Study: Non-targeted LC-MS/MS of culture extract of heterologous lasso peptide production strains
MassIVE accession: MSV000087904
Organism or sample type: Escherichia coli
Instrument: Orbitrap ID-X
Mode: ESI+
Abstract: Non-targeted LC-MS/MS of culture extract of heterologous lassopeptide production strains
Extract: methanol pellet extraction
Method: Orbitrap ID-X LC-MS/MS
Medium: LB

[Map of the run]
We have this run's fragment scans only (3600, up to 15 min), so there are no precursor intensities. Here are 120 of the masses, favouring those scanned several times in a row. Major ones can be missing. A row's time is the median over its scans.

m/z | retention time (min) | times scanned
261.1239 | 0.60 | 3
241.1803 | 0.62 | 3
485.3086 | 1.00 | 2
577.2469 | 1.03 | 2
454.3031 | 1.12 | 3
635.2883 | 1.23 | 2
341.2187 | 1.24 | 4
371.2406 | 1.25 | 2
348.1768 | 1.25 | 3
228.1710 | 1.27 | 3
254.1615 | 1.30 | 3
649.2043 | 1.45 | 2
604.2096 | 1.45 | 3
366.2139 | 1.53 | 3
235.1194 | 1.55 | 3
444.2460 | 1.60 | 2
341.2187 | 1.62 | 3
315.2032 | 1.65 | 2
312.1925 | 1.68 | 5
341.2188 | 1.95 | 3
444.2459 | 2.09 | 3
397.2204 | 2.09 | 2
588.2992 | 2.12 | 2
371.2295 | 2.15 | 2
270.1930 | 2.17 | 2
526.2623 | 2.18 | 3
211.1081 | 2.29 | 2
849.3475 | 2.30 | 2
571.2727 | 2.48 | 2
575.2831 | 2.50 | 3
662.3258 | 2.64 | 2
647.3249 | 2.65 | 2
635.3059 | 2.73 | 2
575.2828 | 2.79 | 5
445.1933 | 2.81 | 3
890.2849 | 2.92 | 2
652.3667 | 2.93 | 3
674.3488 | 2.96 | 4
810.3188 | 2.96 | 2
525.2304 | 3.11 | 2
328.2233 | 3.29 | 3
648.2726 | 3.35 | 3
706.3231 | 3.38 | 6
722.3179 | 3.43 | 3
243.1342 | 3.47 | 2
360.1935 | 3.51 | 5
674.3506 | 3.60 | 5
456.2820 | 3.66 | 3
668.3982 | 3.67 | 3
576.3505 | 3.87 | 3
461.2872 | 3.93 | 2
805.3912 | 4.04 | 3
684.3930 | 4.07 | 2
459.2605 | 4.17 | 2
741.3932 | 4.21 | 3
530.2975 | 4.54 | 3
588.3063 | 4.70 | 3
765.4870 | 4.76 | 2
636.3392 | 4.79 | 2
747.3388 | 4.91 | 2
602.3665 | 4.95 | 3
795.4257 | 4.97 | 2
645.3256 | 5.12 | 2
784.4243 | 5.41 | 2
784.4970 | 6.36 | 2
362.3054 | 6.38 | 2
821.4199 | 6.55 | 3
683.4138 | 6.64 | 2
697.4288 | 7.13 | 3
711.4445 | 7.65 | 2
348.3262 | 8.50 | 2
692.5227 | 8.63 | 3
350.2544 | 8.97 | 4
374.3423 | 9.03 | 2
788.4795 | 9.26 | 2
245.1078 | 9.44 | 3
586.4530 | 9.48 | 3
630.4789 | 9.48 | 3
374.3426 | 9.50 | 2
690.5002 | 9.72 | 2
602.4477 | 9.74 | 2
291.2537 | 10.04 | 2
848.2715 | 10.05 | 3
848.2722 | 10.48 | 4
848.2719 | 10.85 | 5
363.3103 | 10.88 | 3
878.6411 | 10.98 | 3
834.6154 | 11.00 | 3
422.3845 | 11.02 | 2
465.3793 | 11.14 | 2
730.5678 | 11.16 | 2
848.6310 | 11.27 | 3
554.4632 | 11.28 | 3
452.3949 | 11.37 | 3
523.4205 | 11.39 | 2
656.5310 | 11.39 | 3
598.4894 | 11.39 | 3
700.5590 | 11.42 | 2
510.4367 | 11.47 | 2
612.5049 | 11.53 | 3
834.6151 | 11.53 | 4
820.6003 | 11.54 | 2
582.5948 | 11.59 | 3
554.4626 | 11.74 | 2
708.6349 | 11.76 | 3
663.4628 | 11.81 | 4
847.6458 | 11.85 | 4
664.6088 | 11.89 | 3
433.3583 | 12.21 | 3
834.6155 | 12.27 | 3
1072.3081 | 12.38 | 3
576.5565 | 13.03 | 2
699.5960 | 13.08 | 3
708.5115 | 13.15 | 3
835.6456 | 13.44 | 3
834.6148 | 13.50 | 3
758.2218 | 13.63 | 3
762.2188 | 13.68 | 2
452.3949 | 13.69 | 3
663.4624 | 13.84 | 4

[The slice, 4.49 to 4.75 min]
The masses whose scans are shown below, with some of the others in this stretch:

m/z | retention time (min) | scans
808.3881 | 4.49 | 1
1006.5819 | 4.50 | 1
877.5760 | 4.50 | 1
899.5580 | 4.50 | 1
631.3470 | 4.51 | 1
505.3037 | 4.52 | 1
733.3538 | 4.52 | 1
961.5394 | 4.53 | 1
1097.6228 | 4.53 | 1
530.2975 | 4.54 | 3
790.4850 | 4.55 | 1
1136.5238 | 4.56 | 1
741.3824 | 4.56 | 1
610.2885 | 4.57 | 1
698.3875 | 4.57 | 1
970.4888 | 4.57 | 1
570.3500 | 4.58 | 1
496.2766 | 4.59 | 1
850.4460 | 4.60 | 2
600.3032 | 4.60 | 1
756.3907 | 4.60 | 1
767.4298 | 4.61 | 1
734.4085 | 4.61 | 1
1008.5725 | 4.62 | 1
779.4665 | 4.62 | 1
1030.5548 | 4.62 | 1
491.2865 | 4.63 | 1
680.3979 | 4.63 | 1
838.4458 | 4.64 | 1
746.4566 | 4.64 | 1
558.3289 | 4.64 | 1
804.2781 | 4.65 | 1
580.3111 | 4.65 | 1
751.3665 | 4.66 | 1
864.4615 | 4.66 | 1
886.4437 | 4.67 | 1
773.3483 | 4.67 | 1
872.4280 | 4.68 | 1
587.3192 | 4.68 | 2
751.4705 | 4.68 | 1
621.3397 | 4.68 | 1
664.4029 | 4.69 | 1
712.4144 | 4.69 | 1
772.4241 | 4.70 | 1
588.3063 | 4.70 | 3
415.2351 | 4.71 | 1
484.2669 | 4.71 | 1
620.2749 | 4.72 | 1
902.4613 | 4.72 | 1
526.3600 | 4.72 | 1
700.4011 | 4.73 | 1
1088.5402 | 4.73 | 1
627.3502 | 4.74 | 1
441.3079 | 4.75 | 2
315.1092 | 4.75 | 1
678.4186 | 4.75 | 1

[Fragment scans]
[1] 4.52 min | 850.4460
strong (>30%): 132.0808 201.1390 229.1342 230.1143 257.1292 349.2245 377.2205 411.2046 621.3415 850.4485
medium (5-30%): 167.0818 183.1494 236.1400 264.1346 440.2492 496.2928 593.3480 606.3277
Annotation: Best ion formula, uncertain: C42H60N9O10+. Confidence 0.59.
Assigned peaks:
- 850.4485 C42H60N9O10+ (precursor)
- 411.2046 C23H23N8+
- 377.2205 C20H25N8+
- 264.1346 C13H18N3O3+
- 257.1292 C15H17N2O2+
- 236.1400 C12H18N3O2+
- 229.1342 C14H17N2O+
- 201.1390 C13H17N2+
- 183.1494 C10H19N2O+
- 167.0818 C8H11N2O2+
- 132.0808 C9H10N+

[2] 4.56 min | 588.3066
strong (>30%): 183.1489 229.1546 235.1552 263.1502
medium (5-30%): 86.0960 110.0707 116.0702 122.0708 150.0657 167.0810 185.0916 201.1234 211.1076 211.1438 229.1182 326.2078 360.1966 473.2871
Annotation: Fragments with one fitting formula: 122.0708 C6H8N3+, 116.0702 C5H10NO2+, 110.0707 C5H8N3+, 86.0960 C5H12N+. Formula: undetermined. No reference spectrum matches.

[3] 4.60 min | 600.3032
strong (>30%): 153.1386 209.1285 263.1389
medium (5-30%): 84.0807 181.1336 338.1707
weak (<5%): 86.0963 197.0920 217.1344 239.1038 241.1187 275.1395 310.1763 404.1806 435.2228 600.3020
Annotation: Likely formula C30H41N5O8 ([M+H]+, ion C30H42N5O8+). Confidence 0.84.
Assigned peaks:
- 600.3020 C30H42N5O8+ (precursor)
- 338.1707 C16H24N3O5+
- 275.1395 C15H19N2O3+
- 263.1389 C14H19N2O3+
- 209.1285 C11H17N2O2+
- 181.1336 C10H17N2O+
- 153.1386 C9H17N2+
- 84.0807 C5H10N+

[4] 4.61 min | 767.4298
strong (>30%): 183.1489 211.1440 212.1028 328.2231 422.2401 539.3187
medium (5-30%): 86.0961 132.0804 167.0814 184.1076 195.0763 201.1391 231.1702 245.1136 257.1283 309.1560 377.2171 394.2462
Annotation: Likely formula C35H58N8O11 ([M+H]+, ion C35H59N8O11+). A better scan would help confirm this. Confidence 0.88.
Assigned peaks:
- 257.1283 C15H17N2O2+
- 231.1702 C11H23N2O3+
- 212.1028 C9H14N3O3+
- 211.1440 C11H19N2O2+
- 201.1391 C13H17N2+
- 195.0763 C9H11N2O3+
- 184.1076 C8H14N3O2+
- 183.1489 C10H19N2O+
- 167.0814 C8H11N2O2+
- 132.0804 C9H10N+
- 86.0961 C5H12N+

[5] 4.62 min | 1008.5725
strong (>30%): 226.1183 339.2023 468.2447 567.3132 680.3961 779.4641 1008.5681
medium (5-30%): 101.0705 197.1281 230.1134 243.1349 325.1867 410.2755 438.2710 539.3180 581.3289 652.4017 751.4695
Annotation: Tentatively CCC(C)C(NC(=O)C(CCC(=O)O)NC(=O)C(CC(C)C)NC(=O)C(CCC(N)=O)NC(=O)C1CCCN1C(=O)C(N)C(C)C)C(=O)NC(C(=O)N1CCCC1C(=O)NC(CC(N)=O)C(=O)O)C(C)C or a related isomer (C46H77N11O14, [M+H]+). Confidence 0.51.
Assigned peaks:
- 1008.5681 C46H78N11O14+ (precursor)
- 230.1134 C9H16N3O4+
- 226.1183 C10H16N3O3+
- 197.1281 C10H17N2O2+
- 101.0705 C4H9N2O+
Possible structures for C46H77N11O14 [M+H]+ (probability):
- CCC(C)C(NC(=O)C(CCC(=O)O)NC(=O)C(CC(C)C)NC(=O)C(CCC(N)=O)NC(=O)C1CCCN1C(=O)C(N)C(C)C)C(=O)NC(C(=O)N1CCCC1C(=O)NC(CC(N)=O)C(=O)O)C(C)C: 0.18
- not listed: 0.82

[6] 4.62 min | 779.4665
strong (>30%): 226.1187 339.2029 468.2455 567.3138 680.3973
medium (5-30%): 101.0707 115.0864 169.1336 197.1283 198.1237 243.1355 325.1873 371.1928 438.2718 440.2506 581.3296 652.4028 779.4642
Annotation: Likely formula C37H62N8O10 ([M+H]+, ion C37H63N8O10+). Confidence 0.93.
Assigned peaks:
- 779.4642 C37H63N8O10+ (precursor)
- 680.3973 C32H54N7O9+ loss of C5H9NO
- 468.2455 C21H34N5O7+
- 438.2718 C21H36N5O5+
- 243.1355 C12H15N6+
- 226.1187 C10H16N3O3+
- 198.1237 C9H16N3O2+
- 197.1283 C10H17N2O2+
- 169.1336 C9H17N2O+
- 115.0864 C5H11N2O+
- 101.0707 C4H9N2O+

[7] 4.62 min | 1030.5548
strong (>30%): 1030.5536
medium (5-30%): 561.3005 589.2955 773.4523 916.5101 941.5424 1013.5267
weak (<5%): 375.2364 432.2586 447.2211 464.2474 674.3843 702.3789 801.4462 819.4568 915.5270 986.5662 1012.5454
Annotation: Appears at about the same time as scan 5, and together they fit one molecule, C46H77N11O14, as [M+H]+ there and [M+Na]+ here. The ion is then C46H77N11NaO14+.
Assigned peaks:
- 1030.5536 C46H77N11NaO14+ (precursor)
- 1013.5267 C46H74N10NaO14+ loss of NH3
- 1012.5454 C46H75N11NaO13+ loss of H2O
- 986.5662 C45H77N11NaO12+ loss of CO2

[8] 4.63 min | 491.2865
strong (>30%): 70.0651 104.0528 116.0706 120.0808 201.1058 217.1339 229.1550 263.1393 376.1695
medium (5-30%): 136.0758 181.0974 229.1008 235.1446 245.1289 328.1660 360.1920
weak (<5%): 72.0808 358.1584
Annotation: Likely formula C25H38N4O6 ([M+H]+, ion C25H39N4O6+). Confidence 0.79.
Assigned peaks:
- 360.1920 C19H26N3O4+
- 328.1660 C18H22N3O3+
- 263.1393 C14H19N2O3+
- 245.1289 C14H17N2O2+
- 235.1446 C13H19N2O2+
- 229.1550 C11H21N2O3+
- 229.1008 C18H13+
- 217.1339 C13H17N2O+
- 181.0974 C9H13N2O2+
- 136.0758 C8H10NO+
- 120.0808 C8H10N+
- 116.0706 C5H10NO2+
- 70.0651 C4H8N+

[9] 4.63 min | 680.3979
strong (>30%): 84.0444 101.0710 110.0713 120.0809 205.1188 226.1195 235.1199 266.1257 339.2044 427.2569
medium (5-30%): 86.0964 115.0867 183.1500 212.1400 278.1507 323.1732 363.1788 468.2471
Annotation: Likely formula C32H53N7O9 ([M+H]+, ion C32H54N7O9+). A better scan would help confirm this. Confidence 0.89.
Assigned peaks:
- 278.1507 C14H20N3O3+
- 212.1400 C10H18N3O2+
- 183.1500 C10H19N2O+
- 120.0809 C8H10N+
- 115.0867 C5H11N2O+
- 110.0713 C5H8N3+
- 101.0710 C4H9N2O+
- 86.0964 C5H12N+
- 84.0444 C4H6NO+

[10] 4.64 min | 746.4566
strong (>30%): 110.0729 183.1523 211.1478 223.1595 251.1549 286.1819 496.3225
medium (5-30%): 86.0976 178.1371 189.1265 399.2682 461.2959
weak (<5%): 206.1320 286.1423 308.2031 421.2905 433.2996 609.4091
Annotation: Best ion formula, uncertain: C36H60N9O8+. Confidence 0.58.
Assigned peaks:
- 251.1549 C17H19N2+
- 211.1478 C16H19+
- 189.1265 C13H17O+

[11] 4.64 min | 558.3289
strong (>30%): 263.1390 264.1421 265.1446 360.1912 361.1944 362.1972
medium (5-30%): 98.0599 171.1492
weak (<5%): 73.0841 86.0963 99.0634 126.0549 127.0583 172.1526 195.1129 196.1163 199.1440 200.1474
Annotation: Tentatively CC(C)C(N)C(=O)NC(C(=O)N1CCCC1C(=O)N1CCCC1C(=O)NC(Cc1ccccc1)C(=O)O)C(C)C or a related isomer (C29H43N5O6, [M+H]+). Confidence 0.64.
Assigned peaks:
- 362.1972 C20H28NO5+
- 361.1944 C14H27N5O6+•
- 360.1912 C19H26N3O4+
- 265.1446 C16H17N4+
- 263.1390 C14H19N2O3+
- 171.1492 C9H19N2O+
- 126.0549 C6H8NO2+
- 98.0599 C5H8NO+

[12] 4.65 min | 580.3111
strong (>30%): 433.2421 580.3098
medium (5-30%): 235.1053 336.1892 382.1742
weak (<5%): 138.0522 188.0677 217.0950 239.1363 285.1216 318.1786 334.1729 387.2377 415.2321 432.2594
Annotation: Appears at about the same time as scan 11, and the two masses fit one molecule, C29H43N5O6, as [M+H]+ there and [M+Na]+ here. [M+Na]+ of C29H43N5O6; probably CC(C)C(N)C(=O)NC(C(=O)N1CCCC1C(=O)N1CCCC1C(=O)NC(Cc1ccccc1)C(=O)O)C(C)C or a near isomer. Confidence 0.78. Likely class: Polypeptides.
Assigned peaks:
- 580.3098 C29H43N5NaO6+ (precursor)
- 433.2421 C20H34N4NaO5+
- 382.1742 C19H25N3NaO4+
- 336.1892 C15H27N3NaO4+
- 239.1363 C10H20N2NaO3+
- 235.1053 C10H16N2NaO3+
- 138.0522 C5H9NNaO2+

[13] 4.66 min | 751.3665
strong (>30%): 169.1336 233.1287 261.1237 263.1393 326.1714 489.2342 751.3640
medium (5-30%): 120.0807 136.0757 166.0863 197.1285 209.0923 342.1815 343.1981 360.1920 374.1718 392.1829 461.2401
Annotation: Tentatively CC(C)C(NC(=O)C1CCCN1C(=O)C(N)Cc1ccc(O)cc1)C(=O)NC(CCC(=O)O)C(=O)N1CCCC1C(=O)NC(Cc1ccccc1)C(=O)O or a related isomer (C38H50N6O10, [M+H]+). Confidence 0.68.
Assigned peaks:
- 751.3640 C38H51N6O10+ (precursor)
- 489.2342 C24H33N4O7+
- 461.2401 C23H33N4O6+
- 374.1718 C19H24N3O5+
- 360.1920 C19H26N3O4+
- 343.1981 C15H27N4O5+
- 342.1815 C19H24N3O3+
- 326.1714 C15H24N3O5+
- 263.1393 C14H19N2O3+
- 261.1237 C14H17N2O3+
- 233.1287 C13H17N2O2+
- 209.0923 C10H13N2O3+
- 197.1285 C10H17N2O2+
- 169.1336 C9H17N2O+
- 166.0863 C9H12NO2+
- 136.0757 C8H10NO+
- 120.0807 C8H10N+

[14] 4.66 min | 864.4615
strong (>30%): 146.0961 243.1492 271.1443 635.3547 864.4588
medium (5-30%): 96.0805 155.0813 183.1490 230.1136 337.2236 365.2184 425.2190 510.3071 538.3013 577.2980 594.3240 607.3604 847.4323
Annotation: Best ion formula, uncertain: C43H62N9O10+. Confidence 0.71.
Assigned peaks:
- 864.4588 C43H62N9O10+ (precursor)
- 847.4323 C43H59N8O10+ loss of NH3
- 594.3240 C27H44N7O8+
- 337.2236 C17H29N4O3+
- 271.1443 C16H19N2O2+
- 243.1492 C15H19N2O+
- 230.1136 C9H16N3O4+
- 183.1490 C10H19N2O+
- 155.0813 C7H11N2O2+
- 146.0961 C10H12N+
- 96.0805 C6H10N+

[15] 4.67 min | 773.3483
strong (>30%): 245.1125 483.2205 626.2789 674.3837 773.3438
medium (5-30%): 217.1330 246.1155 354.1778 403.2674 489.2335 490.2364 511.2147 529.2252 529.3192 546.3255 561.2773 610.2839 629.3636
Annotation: Comes out with scan 13, and together they fit one molecule, C38H50N6O10, as [M+H]+ there and [M+Na]+ here. [M+Na]+ of C38H50N6O10; probably CC(C)C(NC(=O)C1CCCN1C(=O)C(N)Cc1ccc(O)cc1)C(=O)NC(CCC(=O)O)C(=O)N1CCCC1C(=O)NC(Cc1ccccc1)C(=O)O or a near isomer. Confidence 0.74. Likely class: Carboxylic acids and derivatives. This ion alone may not settle the call.
Assigned peaks:
- 773.3438 C38H50N6NaO10+ (precursor)
- 626.2789 C29H41N5NaO9+
- 610.2839 C29H41N5NaO8+
- 217.1330 C13H17N2O+

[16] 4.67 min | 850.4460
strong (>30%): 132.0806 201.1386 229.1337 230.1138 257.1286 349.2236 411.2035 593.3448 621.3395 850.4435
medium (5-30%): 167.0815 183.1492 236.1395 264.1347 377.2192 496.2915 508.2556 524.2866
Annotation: Best ion formula, uncertain: C42H60N9O10+. Confidence 0.59.
Assigned peaks:
- 850.4435 C42H60N9O10+ (precursor)
- 349.2236 C18H29N4O3+
- 264.1347 C13H18N3O3+
- 257.1286 C15H17N2O2+
- 236.1395 C12H18N3O2+
- 229.1337 C14H17N2O+
- 201.1386 C13H17N2+
- 183.1492 C10H19N2O+
- 167.0815 C8H11N2O2+
- 132.0806 C9H10N+

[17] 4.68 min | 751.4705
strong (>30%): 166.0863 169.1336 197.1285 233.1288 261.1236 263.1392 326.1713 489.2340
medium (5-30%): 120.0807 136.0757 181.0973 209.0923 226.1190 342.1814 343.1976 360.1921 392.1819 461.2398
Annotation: Fragments with one fitting formula: 169.1336 C9H17N2O+, 136.0757 C8H10NO+, 120.0807 C8H10N+. Formula: undetermined. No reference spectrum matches.

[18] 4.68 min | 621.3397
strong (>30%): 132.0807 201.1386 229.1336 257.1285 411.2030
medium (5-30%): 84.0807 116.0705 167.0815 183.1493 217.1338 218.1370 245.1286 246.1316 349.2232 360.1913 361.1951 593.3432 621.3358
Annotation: Likely formula C33H44N6O6 ([M+H]+, ion C33H45N6O6+). Confidence 0.95. Likely class: Carboxylic acids and derivatives.
Assigned peaks:
- 621.3358 C33H45N6O6+ (precursor)
- 593.3432 C32H45N6O5+ loss of CO
- 411.2030 C22H27N4O4+
- 361.1951 C14H27N5O6+•
- 360.1913 C19H26N3O4+
- 349.2232 C18H29N4O3+
- 257.1285 C15H17N2O2+
- 245.1286 C14H17N2O2+
- 229.1336 C14H17N2O+
- 217.1338 C13H17N2O+
- 201.1386 C13H17N2+
- 183.1493 C10H19N2O+
- 167.0815 C8H11N2O2+
- 132.0807 C9H10N+
- 116.0705 C5H10NO2+
- 84.0807 C5H10N+

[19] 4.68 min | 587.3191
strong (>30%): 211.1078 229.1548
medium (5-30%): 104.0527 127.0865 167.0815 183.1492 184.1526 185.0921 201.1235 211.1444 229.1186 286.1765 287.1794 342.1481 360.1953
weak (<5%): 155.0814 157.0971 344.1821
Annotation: Likely formula C29H42N6O7 ([M+H]+, ion C29H43N6O7+). Confidence 0.93. Likely class: Polypeptides. A better scan would help confirm this.
Assigned peaks:
- 360.1953 C24H26NO2+
- 344.1821 C15H26N3O6+
- 287.1794 C22H23+
- 286.1765 C13H24N3O4+
- 229.1548 C11H21N2O3+
- 211.1444 C11H19N2O2+
- 211.1078 C10H15N2O3+
- 201.1235 C9H17N2O3+
- 185.0921 C8H13N2O3+
- 183.1492 C10H19N2O+
- 167.0815 C8H11N2O2+
- 157.0971 C7H13N2O2+
- 155.0814 C7H11N2O2+
- 127.0865 C6H11N2O+
Possible structures for C29H42N6O7 [M+H]+ (probability):
- CC(C)CC(NC(=O)C1CCCN1C(=O)C(Cc1ccccc1)NC(=O)C1CCCN1C(=O)CN)C(=O)NCC(=O)O (in silico): 0.11
- CCC(C)C(NC(=O)C1CCCN1C(=O)C(Cc1ccccc1)NC(=O)C1CCCN1C(=O)CN)C(=O)NCC(=O)O (in silico): 0.05
- not listed: 0.84

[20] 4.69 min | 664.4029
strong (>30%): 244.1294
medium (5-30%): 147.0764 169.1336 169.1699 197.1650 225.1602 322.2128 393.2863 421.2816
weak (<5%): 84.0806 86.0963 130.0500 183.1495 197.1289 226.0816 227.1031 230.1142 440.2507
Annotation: Likely formula C32H53N7O8 ([M+H]+, ion C32H54N7O8+). Confidence 0.80.
Assigned peaks:
- 440.2507 C20H34N5O6+
- 421.2816 C22H37N4O4+
- 322.2128 C17H28N3O3+
- 225.1602 C12H21N2O2+
- 197.1650 C11H21N2O+
- 169.1699 C10H21N2+
- 169.1336 C9H17N2O+
- 147.0764 C5H11N2O3+
- 130.0500 C5H8NO3+

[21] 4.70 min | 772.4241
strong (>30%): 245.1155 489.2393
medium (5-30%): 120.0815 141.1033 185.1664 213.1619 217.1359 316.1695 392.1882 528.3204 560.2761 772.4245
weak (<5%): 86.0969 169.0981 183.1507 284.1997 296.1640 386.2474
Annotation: Likely formula C38H57N7O10 ([M+H]+, ion C38H58N7O10+). Confidence 0.97.
Assigned peaks:
- 772.4245 C38H58N7O10+ (precursor)
- 489.2393 C29H33N2O5+
- 316.1695 C22H22NO+
- 120.0815 C8H10N+
- 86.0969 C5H12N+

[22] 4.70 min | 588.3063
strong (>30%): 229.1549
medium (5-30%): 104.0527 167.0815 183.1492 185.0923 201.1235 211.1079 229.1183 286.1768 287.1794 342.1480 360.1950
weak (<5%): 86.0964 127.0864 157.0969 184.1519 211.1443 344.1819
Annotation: Likely formula C29H41N5O8 ([M+H]+, ion C29H42N5O8+). A better scan would help confirm this. Confidence 0.73.
Assigned peaks:
- 360.1950 C24H26NO2+
- 287.1794 C22H23+
- 286.1768 C13H24N3O4+
- 229.1549 C11H21N2O3+
- 229.1183 C10H17N2O4+
- 211.1079 C10H15N2O3+
- 201.1235 C9H17N2O3+
- 185.0923 C8H13N2O3+
- 183.1492 C10H19N2O+
- 167.0815 C8H11N2O2+
- 86.0964 C5H12N+
Possible structures for C29H41N5O8 [M+H]+ (probability):
- CC(C)C(NC(=O)C(CCC(=O)O)NC(=O)C1CCCN1C(=O)C(Cc1ccccc1)NC(=O)C1CCCN1)C(=O)O (in silico): 0.13
- not listed: 0.87

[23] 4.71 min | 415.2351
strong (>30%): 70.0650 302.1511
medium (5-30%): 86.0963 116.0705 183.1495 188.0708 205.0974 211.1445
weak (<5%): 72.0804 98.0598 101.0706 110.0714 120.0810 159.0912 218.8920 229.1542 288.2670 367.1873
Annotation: Likely formula C22H30N4O4 ([M+H]+, ion C22H31N4O4+). Confidence 1.00.
Assigned peaks:
- 211.1445 C11H19N2O2+
- 205.0974 C11H13N2O2+
- 188.0708 C11H10NO2+
- 183.1495 C10H19N2O+
- 116.0705 C5H10NO2+
- 86.0963 C5H12N+
- 70.0650 C4H8N+
Possible structures for C22H30N4O4 [M+H]+ (probability):
- CC(C)CC(N)C(=O)N1CCCC1C(=O)NC(Cc1c[nH]c2ccccc12)C(=O)O: 0.17
- CCC(C)C(N)C(=O)N1CCCC1C(=O)NC(Cc1c[nH]c2ccccc12)C(=O)O: 0.06
- not listed: 0.77

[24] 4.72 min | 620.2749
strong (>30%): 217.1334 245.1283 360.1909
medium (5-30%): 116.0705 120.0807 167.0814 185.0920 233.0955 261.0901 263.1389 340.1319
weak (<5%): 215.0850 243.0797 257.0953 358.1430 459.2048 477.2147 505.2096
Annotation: Likely formula C29H41N5O8S ([M+H]+, ion C29H42N5O8S+). Confidence 1.00.
Assigned peaks:
- 263.1389 C14H19N2O3+
- 245.1283 C14H17N2O2+
- 217.1334 C13H17N2O+
- 185.0920 C8H13N2O3+
- 167.0814 C8H11N2O2+
- 120.0807 C8H10N+
- 116.0705 C5H10NO2+
Possible structures for C29H41N5O8S [M+H]+ (probability):
- CSCCC(NC(=O)C(N)CCC(=O)O)C(=O)N1CCCC1C(=O)NC(Cc1ccccc1)C(=O)N1CCCC1C(=O)O (in silico): 0.23
- not listed: 0.77

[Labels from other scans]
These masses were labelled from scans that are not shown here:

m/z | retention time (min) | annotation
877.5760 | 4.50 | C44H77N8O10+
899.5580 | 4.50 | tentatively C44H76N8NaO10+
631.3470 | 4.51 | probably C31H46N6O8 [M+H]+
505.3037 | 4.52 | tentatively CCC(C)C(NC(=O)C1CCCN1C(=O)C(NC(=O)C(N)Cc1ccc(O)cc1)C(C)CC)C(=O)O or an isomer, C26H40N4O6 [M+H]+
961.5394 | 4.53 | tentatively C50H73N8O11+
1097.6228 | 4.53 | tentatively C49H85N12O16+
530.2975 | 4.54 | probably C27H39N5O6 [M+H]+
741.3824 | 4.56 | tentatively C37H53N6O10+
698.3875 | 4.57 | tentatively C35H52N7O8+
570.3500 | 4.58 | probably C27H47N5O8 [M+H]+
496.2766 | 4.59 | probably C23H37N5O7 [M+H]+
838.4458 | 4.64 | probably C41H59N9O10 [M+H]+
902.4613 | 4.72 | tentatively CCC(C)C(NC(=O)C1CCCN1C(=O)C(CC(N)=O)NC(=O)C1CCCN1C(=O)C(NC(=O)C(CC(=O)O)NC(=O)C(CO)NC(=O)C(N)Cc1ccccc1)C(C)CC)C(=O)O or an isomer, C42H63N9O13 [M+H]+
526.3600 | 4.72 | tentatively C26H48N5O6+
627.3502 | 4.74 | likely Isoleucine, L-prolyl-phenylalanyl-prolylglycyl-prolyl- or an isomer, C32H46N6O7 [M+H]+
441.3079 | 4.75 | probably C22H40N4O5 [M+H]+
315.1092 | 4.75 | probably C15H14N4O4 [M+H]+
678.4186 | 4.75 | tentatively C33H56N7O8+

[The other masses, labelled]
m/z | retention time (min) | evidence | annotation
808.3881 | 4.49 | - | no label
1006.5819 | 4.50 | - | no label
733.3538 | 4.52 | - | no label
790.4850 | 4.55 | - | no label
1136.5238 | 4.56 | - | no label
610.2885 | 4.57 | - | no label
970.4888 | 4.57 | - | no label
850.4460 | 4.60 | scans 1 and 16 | tentatively C42H60N9O10+
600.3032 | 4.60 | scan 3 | probably C30H41N5O8 [M+H]+
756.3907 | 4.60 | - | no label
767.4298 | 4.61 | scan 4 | probably C35H58N8O11 [M+H]+
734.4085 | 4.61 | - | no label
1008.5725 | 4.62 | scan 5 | tentatively CCC(C)C(NC(=O)C(CCC(=O)O)NC(=O)C(CC(C)C)NC(=O)C(CCC(N)=O)NC(=O)C1CCCN1C(=O)C(N)C(C)C)C(=O)NC(C(=O)N1CCCC1C(=O)NC(CC(N)=O)C(=O)O)C(C)C or an isomer, C46H77N11O14 [M+H]+
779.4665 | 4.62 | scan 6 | probably C37H62N8O10 [M+H]+
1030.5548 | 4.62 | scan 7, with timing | probably [M+Na]+ of the molecule that gives 1008.5725 (C46H77N11O14)
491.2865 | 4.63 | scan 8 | probably C25H38N4O6 [M+H]+
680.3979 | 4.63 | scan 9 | probably C32H53N7O9 [M+H]+
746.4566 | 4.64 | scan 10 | tentatively C36H60N9O8+
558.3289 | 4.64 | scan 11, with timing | probably [M+H]+ of the molecule that gives 580.3111 (C29H43N5O6)
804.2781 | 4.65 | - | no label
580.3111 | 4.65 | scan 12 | likely CC(C)C(N)C(=O)NC(C(=O)N1CCCC1C(=O)N1CCCC1C(=O)NC(Cc1ccccc1)C(=O)O)C(C)C or an isomer, C29H43N5O6 [M+Na]+
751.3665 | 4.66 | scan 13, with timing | probably [M+H]+ of the molecule that gives 773.3483 (C38H50N6O10)
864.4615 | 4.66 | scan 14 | tentatively C43H62N9O10+
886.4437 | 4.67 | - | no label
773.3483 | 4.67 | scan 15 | likely CC(C)C(NC(=O)C1CCCN1C(=O)C(N)Cc1ccc(O)cc1)C(=O)NC(CCC(=O)O)C(=O)N1CCCC1C(=O)NC(Cc1ccccc1)C(=O)O or an isomer, C38H50N6O10 [M+Na]+
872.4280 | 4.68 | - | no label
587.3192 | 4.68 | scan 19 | probably C29H42N6O7 [M+H]+
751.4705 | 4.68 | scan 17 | no label
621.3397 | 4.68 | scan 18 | probably C33H44N6O6 [M+H]+
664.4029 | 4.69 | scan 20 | probably C32H53N7O8 [M+H]+
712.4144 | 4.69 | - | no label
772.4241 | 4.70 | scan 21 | probably C38H57N7O10 [M+H]+
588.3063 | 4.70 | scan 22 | probably C29H41N5O8 [M+H]+
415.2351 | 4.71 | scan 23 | probably C22H30N4O4 [M+H]+
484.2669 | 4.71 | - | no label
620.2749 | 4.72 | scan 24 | probably C29H41N5O8S [M+H]+
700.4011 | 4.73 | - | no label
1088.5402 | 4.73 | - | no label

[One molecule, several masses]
- At 4.62 min, 2 masses probably come from one molecule, tentatively CCC(C)C(NC(=O)C(CCC(=O)O)NC(=O)C(CC(C)C)NC(=O)C(CCC(N)=O)NC(=O)C1CCCN1C(=O)C(N)C(C)C)C(=O)NC(C(=O)N1CCCC1C(=O)NC(CC(N)=O)C(=O)O)C(C)C or an isomer (C46H77N11O14): 1008.5725 [M+H]+ and 1030.5548 [M+Na]+.
- At 4.65 min, 2 masses probably come from one molecule, likely CC(C)C(N)C(=O)NC(C(=O)N1CCCC1C(=O)N1CCCC1C(=O)NC(Cc1ccccc1)C(=O)O)C(C)C or an isomer (C29H43N5O6): 580.3111 [M+Na]+ and 558.3289 [M+H]+.
- At 4.67 min, 2 masses probably come from one molecule, likely CC(C)C(NC(=O)C1CCCN1C(=O)C(N)Cc1ccc(O)cc1)C(=O)NC(CCC(=O)O)C(=O)N1CCCC1C(=O)NC(Cc1ccccc1)C(=O)O or an isomer (C38H50N6O10): 773.3483 [M+Na]+ and 751.3665 [M+H]+.